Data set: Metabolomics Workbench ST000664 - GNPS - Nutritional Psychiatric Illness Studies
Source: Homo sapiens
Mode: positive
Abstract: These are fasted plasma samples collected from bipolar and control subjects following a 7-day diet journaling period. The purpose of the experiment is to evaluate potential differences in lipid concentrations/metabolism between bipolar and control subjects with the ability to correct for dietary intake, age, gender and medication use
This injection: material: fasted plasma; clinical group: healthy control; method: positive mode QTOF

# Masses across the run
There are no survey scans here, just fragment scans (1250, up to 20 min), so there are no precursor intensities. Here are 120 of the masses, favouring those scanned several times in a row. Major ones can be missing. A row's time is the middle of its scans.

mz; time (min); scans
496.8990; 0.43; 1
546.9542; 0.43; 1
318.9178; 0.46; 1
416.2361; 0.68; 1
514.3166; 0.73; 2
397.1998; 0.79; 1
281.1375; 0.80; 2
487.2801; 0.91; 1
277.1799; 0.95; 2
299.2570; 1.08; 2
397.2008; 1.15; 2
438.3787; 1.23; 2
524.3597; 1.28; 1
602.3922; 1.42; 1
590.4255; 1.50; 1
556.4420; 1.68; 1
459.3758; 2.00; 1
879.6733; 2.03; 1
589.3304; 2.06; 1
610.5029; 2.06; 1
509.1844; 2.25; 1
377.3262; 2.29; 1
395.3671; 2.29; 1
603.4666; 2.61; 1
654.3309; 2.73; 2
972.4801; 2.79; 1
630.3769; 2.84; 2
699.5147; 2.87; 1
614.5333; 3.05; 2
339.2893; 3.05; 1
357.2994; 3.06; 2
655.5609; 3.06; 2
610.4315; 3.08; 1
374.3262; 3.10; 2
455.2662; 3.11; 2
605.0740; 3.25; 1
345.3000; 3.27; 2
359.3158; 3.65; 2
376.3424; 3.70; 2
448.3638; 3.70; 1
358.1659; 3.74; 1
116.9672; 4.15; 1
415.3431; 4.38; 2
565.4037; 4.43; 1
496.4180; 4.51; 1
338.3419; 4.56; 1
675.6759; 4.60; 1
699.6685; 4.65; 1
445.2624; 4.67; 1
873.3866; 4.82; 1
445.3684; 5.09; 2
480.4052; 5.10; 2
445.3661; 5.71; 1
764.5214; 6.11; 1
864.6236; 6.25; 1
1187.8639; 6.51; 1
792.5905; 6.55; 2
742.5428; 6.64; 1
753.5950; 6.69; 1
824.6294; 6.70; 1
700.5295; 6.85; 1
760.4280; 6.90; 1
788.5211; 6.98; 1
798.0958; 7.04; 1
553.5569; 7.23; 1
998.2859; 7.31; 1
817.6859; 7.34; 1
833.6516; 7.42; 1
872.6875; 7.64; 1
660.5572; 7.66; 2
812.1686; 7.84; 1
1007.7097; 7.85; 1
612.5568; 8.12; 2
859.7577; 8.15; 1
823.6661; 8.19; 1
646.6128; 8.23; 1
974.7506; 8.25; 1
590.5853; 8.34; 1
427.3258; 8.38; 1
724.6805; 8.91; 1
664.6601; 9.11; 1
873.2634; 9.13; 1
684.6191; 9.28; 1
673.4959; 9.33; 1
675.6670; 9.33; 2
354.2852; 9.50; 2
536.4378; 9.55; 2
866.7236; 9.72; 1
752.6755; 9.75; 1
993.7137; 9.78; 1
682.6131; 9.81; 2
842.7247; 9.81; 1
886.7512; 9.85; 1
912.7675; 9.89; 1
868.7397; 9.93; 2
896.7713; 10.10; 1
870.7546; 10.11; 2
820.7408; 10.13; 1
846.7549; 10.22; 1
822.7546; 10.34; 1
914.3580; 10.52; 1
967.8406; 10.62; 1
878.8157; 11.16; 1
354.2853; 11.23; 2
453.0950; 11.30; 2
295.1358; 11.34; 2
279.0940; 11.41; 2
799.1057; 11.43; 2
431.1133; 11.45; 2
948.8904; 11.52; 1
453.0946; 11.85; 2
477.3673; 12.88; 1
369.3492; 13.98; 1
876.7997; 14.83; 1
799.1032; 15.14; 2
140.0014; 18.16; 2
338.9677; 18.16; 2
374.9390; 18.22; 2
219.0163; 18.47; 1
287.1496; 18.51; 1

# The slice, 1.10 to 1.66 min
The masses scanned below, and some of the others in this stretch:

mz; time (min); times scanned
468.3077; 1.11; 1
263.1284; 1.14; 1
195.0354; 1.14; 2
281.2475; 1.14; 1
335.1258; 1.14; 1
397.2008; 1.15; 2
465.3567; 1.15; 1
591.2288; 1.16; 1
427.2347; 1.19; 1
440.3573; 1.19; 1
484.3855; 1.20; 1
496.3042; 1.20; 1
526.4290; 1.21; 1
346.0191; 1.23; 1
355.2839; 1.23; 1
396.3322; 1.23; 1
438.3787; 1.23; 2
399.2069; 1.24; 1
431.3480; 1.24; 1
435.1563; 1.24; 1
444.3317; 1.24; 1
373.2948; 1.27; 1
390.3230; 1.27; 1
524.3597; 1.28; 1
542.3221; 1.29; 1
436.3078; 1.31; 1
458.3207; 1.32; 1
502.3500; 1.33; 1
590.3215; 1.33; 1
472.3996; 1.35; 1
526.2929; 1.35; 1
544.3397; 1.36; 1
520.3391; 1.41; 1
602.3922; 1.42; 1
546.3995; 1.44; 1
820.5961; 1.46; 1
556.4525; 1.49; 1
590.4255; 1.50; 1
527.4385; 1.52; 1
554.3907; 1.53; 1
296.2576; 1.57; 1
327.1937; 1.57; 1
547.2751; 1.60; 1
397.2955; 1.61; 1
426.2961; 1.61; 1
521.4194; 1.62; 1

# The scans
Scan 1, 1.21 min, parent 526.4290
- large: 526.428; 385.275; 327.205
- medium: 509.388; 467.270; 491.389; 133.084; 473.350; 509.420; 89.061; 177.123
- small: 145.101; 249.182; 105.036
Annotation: Composition C27H60NO8+; not identified further. A better scan would help confirm this.

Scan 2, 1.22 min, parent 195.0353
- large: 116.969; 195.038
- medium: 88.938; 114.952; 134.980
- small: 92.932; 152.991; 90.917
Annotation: Reads as inorganic or metal-containing ion.

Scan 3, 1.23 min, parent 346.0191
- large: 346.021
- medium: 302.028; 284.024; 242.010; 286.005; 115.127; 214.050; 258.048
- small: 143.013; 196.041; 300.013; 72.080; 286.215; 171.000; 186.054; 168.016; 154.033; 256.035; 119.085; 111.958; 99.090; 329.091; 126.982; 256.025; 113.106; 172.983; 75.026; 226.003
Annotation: Losses from the precursor: CO2 to 302.028, CH2O2 to 300.013.

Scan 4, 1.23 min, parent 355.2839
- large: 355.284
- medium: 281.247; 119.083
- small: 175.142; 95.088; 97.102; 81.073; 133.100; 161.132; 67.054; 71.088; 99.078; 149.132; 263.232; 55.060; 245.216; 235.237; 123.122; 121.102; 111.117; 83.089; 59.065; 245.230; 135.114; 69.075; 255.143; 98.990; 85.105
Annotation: C21H39O4+; most likely C21H38O4 as [M+H]+. No structure assigned.

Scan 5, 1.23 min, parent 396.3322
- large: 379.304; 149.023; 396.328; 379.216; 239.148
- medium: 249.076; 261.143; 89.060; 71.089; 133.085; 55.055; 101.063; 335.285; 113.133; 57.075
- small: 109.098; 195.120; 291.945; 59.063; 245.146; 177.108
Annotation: C20H46NO6+; most likely C20H42O6 as [M+NH4]+. No structure assigned.

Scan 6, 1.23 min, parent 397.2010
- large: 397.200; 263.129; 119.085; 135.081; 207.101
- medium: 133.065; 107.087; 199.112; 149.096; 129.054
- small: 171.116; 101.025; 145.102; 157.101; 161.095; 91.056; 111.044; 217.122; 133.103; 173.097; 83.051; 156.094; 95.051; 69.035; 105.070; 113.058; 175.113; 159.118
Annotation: Tentative composition C24H29O5+.
Possible structures for C24H30O6 [M+H-H2O]+ (probability):
- Dimethyldibenzylidene sorbitol, Cc1ccc(C2OC3COC(c4ccc(C)c(C)c4)OC3C(C(O)CO)O2)cc1C, p=0.10
- Cc1cc(C)cc(C2OC3COC(c4cc(C)cc(C)c4)OC3C(C(O)CO)O2)c1, p=0.03
- something else, p=0.87
Peaks:
- 107.087 C8H11+
- 111.044 C6H7O2+
- 119.085 C9H11+
- 129.054 C6H9O3+
- 133.065 C9H9O+
- 135.081 C9H11O+
- 145.102 C11H13+
- 149.096 C10H13O+
- 157.101 C12H13+
- 171.116 C13H15+
- 173.097 C12H13O+
- 199.112 C14H15O+
- 207.101 C12H15O3+
- 217.122 C14H17O2+
- 263.129 C15H19O4+
- 397.200 precursor

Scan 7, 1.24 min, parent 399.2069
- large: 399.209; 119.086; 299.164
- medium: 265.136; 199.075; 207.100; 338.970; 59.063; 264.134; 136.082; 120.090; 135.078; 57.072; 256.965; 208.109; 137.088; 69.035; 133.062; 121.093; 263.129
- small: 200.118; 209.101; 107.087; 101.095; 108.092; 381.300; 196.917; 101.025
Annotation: Low-mass fragments fit 119.086 C9H11+.

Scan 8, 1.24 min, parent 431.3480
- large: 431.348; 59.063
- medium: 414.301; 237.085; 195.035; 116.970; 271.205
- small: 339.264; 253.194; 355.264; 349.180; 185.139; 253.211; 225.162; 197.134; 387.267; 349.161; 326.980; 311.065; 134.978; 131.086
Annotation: Composition C23H47N2O5+; not identified further. This ion alone may not settle the call.

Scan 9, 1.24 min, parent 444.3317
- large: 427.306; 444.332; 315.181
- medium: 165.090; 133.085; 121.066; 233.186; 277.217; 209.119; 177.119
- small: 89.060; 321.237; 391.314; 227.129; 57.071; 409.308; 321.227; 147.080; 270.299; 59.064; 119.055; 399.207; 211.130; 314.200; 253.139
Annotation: Likely CC(C)(C)CC(C)(C)c1ccc(OCCOCCOCCOCCOCCO)cc1 (C24H42O6, [M+NH4]+).
Possible structures for C24H42O6 [M+NH4]+ (probability):
- CC(C)(C)CC(C)(C)c1ccc(OCCOCCOCCOCCOCCO)cc1, p=0.77
- something else, p=0.23
Peaks:
- 121.066 C8H9O+
- 165.090 C10H13O2+
- 315.181 C16H27O6+
- 427.306 C24H43O6+ (loss of NH3)
- 444.332 precursor

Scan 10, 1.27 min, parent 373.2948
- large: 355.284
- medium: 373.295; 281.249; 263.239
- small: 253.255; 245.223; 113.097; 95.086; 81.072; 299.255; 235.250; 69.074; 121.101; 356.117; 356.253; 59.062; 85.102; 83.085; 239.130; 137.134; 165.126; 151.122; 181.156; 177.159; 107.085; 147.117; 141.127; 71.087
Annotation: A weak lead: MG 18:1;O, C21H40O5, [M+H]+.
Peaks:
- 281.249 C18H33O2+ (loss of C3H8O3)
- 355.284 C21H39O4+ (loss of H2O)
- 373.295 precursor

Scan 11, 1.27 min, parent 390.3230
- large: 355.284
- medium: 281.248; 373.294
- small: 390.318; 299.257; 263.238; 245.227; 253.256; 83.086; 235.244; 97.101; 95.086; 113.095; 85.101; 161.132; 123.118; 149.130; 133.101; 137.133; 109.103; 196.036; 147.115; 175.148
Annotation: Elutes with scan 10, and the two masses fit one molecule, C21H40O5, as [M+H]+ there and [M+NH4]+ here. So this ion is probably C21H44NO5+.
Peaks:
- 281.248 C18H33O2+
- 299.257 C18H35O3+ (loss of C3H9NO2)
- 355.284 C21H39O4+ (loss of H2O + NH3)
- 373.294 C21H41O5+ (loss of NH3)
- 390.318 precursor

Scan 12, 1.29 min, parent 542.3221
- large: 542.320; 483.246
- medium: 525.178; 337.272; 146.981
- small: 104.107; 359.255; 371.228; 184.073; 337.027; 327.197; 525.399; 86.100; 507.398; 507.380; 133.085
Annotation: C26H50NNaO7P+; most likely C26H50NO7P as [M+Na]+. No structure assigned. Class: Glycerophospholipids.
Peaks:
- 104.107 C5H14NO+
- 146.981 C2H5NaO4P+
- 359.255 C21H36NaO3+
- 483.246 C23H41NaO7P+ (loss of C3H9N)
- 542.320 precursor

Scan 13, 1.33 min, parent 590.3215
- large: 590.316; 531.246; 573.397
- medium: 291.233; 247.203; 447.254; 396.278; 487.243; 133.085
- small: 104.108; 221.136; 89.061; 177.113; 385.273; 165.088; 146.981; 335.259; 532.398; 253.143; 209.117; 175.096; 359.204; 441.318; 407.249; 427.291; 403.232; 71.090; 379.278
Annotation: A weak lead: LPC 22:6, C30H50NO7P, [M+Na]+. A better scan would help confirm this.
Peaks:
- 146.981 C2H5NaO4P+
- 165.088 C8H14NaO2+
- 175.096 C8H15O4+
- 209.117 C12H17O3+
- 247.203 C15H28NaO+
- 291.233 C19H31O2+
- 335.259 C21H35O3+
- 487.243 C25H39NNaO5P+•
- 531.246 C27H41NaO7P+ (loss of C3H9N)
- 590.316 precursor

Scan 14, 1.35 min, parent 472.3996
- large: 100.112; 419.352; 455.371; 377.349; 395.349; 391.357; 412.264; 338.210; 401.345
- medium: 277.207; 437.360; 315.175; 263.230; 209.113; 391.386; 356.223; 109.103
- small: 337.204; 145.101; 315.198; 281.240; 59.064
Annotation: Formula candidates: C27H54NO5+, score 0.81. Assuming C27H54NO5+: assigned ions: 455.371 C27H51O5+, 437.360 C27H49O4+, 419.352 C27H47O3+, 391.357 C26H47O2+, 145.101 C11H13+.

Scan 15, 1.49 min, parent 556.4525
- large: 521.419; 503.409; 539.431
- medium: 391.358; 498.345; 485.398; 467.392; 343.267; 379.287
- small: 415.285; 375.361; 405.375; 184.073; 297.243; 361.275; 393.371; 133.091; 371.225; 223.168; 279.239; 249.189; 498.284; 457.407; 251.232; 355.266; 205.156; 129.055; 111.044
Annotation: Tentative composition C32H62NO6+.
Possible structures for C32H58O6 [M+NH4]+ (probability):
- 13,20-dioxodotriacontanedioic acid, O=C(O)CCCCCCCCCCCC(=O)CCCCCCC(=O)CCCCCCCCCCCC(=O)O, p=0.34
- something else, p=0.66
Peaks:
- 297.243 C18H33O3+
- 375.361 C26H47O+
- 391.358 C26H47O2+
- 405.375 C27H49O2+
- 467.392 C32H51O2+
- 485.398 C32H53O3+
- 503.409 C32H55O4+ (loss of 2 H2O + NH3)
- 521.419 C32H57O5+ (loss of H2O + NH3)
- 539.431 C32H59O6+ (loss of NH3)

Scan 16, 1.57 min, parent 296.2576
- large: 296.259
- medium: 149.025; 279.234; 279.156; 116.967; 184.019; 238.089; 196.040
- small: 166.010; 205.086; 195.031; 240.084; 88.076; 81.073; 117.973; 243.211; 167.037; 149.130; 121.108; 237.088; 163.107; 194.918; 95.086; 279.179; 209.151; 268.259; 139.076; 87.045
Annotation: Tentative composition C18H34NO2+.

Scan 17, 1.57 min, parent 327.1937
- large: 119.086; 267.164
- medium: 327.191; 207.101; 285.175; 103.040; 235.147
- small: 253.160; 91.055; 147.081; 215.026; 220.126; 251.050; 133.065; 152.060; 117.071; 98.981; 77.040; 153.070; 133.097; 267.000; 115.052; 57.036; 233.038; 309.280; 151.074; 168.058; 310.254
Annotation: Tentative composition C21H27O3+.
Peaks:
- 103.040 C4H7O3+
- 119.086 C9H11+
- 207.101 C12H15O3+
- 253.160 C18H21O+ (loss of C3H6O2)

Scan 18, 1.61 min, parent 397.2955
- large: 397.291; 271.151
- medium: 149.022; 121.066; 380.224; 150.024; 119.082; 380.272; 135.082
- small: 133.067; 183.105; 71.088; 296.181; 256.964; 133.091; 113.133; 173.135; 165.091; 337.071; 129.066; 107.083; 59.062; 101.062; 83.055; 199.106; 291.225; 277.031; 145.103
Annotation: Low-mass fragments fit 129.066 C5H9N2O2+, 119.082 C4H11N2O2+, 113.133 C8H17+.

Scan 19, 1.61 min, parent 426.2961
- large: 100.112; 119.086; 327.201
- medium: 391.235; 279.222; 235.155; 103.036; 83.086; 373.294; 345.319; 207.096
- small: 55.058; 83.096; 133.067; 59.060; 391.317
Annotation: Low-mass fragments fit 119.086 C9H11+, 100.112 C6H14N+, 83.086 C6H11+.

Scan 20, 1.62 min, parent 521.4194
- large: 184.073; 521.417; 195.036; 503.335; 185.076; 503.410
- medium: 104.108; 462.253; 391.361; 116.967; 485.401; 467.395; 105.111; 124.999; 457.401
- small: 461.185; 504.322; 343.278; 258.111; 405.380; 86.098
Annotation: Losses from the precursor: H2O to 503.410. Low-mass fragments fit 104.108 C5H14NO+.

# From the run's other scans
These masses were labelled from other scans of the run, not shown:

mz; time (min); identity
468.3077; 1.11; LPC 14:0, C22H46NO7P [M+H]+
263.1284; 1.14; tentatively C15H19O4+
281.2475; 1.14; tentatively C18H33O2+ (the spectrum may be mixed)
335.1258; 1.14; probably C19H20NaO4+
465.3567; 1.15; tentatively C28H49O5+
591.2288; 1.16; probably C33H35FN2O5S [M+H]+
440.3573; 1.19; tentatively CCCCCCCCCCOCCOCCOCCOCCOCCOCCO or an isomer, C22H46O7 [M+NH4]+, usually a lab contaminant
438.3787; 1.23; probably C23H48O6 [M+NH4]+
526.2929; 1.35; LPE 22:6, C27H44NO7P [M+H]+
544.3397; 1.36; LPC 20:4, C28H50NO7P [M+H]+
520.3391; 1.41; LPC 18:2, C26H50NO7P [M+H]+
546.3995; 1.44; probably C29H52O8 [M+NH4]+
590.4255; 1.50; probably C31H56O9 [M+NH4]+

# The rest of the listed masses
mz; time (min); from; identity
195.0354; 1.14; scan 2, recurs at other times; probably an inorganic or metal-containing ion (perhaps background, or a peak's tail)
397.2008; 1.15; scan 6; tentatively C24H29O5+
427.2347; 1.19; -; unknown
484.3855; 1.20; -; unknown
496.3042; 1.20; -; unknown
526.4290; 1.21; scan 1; probably C27H60NO8+
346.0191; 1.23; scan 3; unknown
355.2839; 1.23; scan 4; probably C21H38O4 [M+H]+
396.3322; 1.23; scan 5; probably C20H42O6 [M+NH4]+
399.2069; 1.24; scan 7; unknown
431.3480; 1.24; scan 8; probably C23H47N2O5+
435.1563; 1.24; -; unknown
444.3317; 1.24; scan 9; likely CC(C)(C)CC(C)(C)c1ccc(OCCOCCOCCOCCOCCO)cc1, C24H42O6 [M+NH4]+, usually a lab contaminant
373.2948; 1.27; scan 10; tentatively MG 18:1;O, C21H40O5 [M+H]+
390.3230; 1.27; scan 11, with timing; probably [M+NH4]+ of the molecule that gives 373.2948 (tentatively MG 18:1;O)
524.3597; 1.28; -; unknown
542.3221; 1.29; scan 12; probably C26H50NO7P [M+Na]+
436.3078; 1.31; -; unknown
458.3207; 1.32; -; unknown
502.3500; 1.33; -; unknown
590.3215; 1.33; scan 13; tentatively LPC 22:6, C30H50NO7P [M+Na]+
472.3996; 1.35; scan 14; unknown
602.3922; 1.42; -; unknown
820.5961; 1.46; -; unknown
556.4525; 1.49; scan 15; tentatively C32H62NO6+
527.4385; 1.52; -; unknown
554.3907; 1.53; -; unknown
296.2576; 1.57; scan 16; tentatively C18H34NO2+
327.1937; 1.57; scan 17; tentatively C21H27O3+
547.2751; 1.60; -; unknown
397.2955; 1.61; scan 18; unknown
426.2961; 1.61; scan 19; unknown
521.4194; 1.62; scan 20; unknown

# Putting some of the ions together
- At 1.27 min, 2 masses probably come from one molecule, tentatively MG 18:1;O (C21H40O5): 373.2948 [M+H]+ and 390.3230 [M+NH4]+.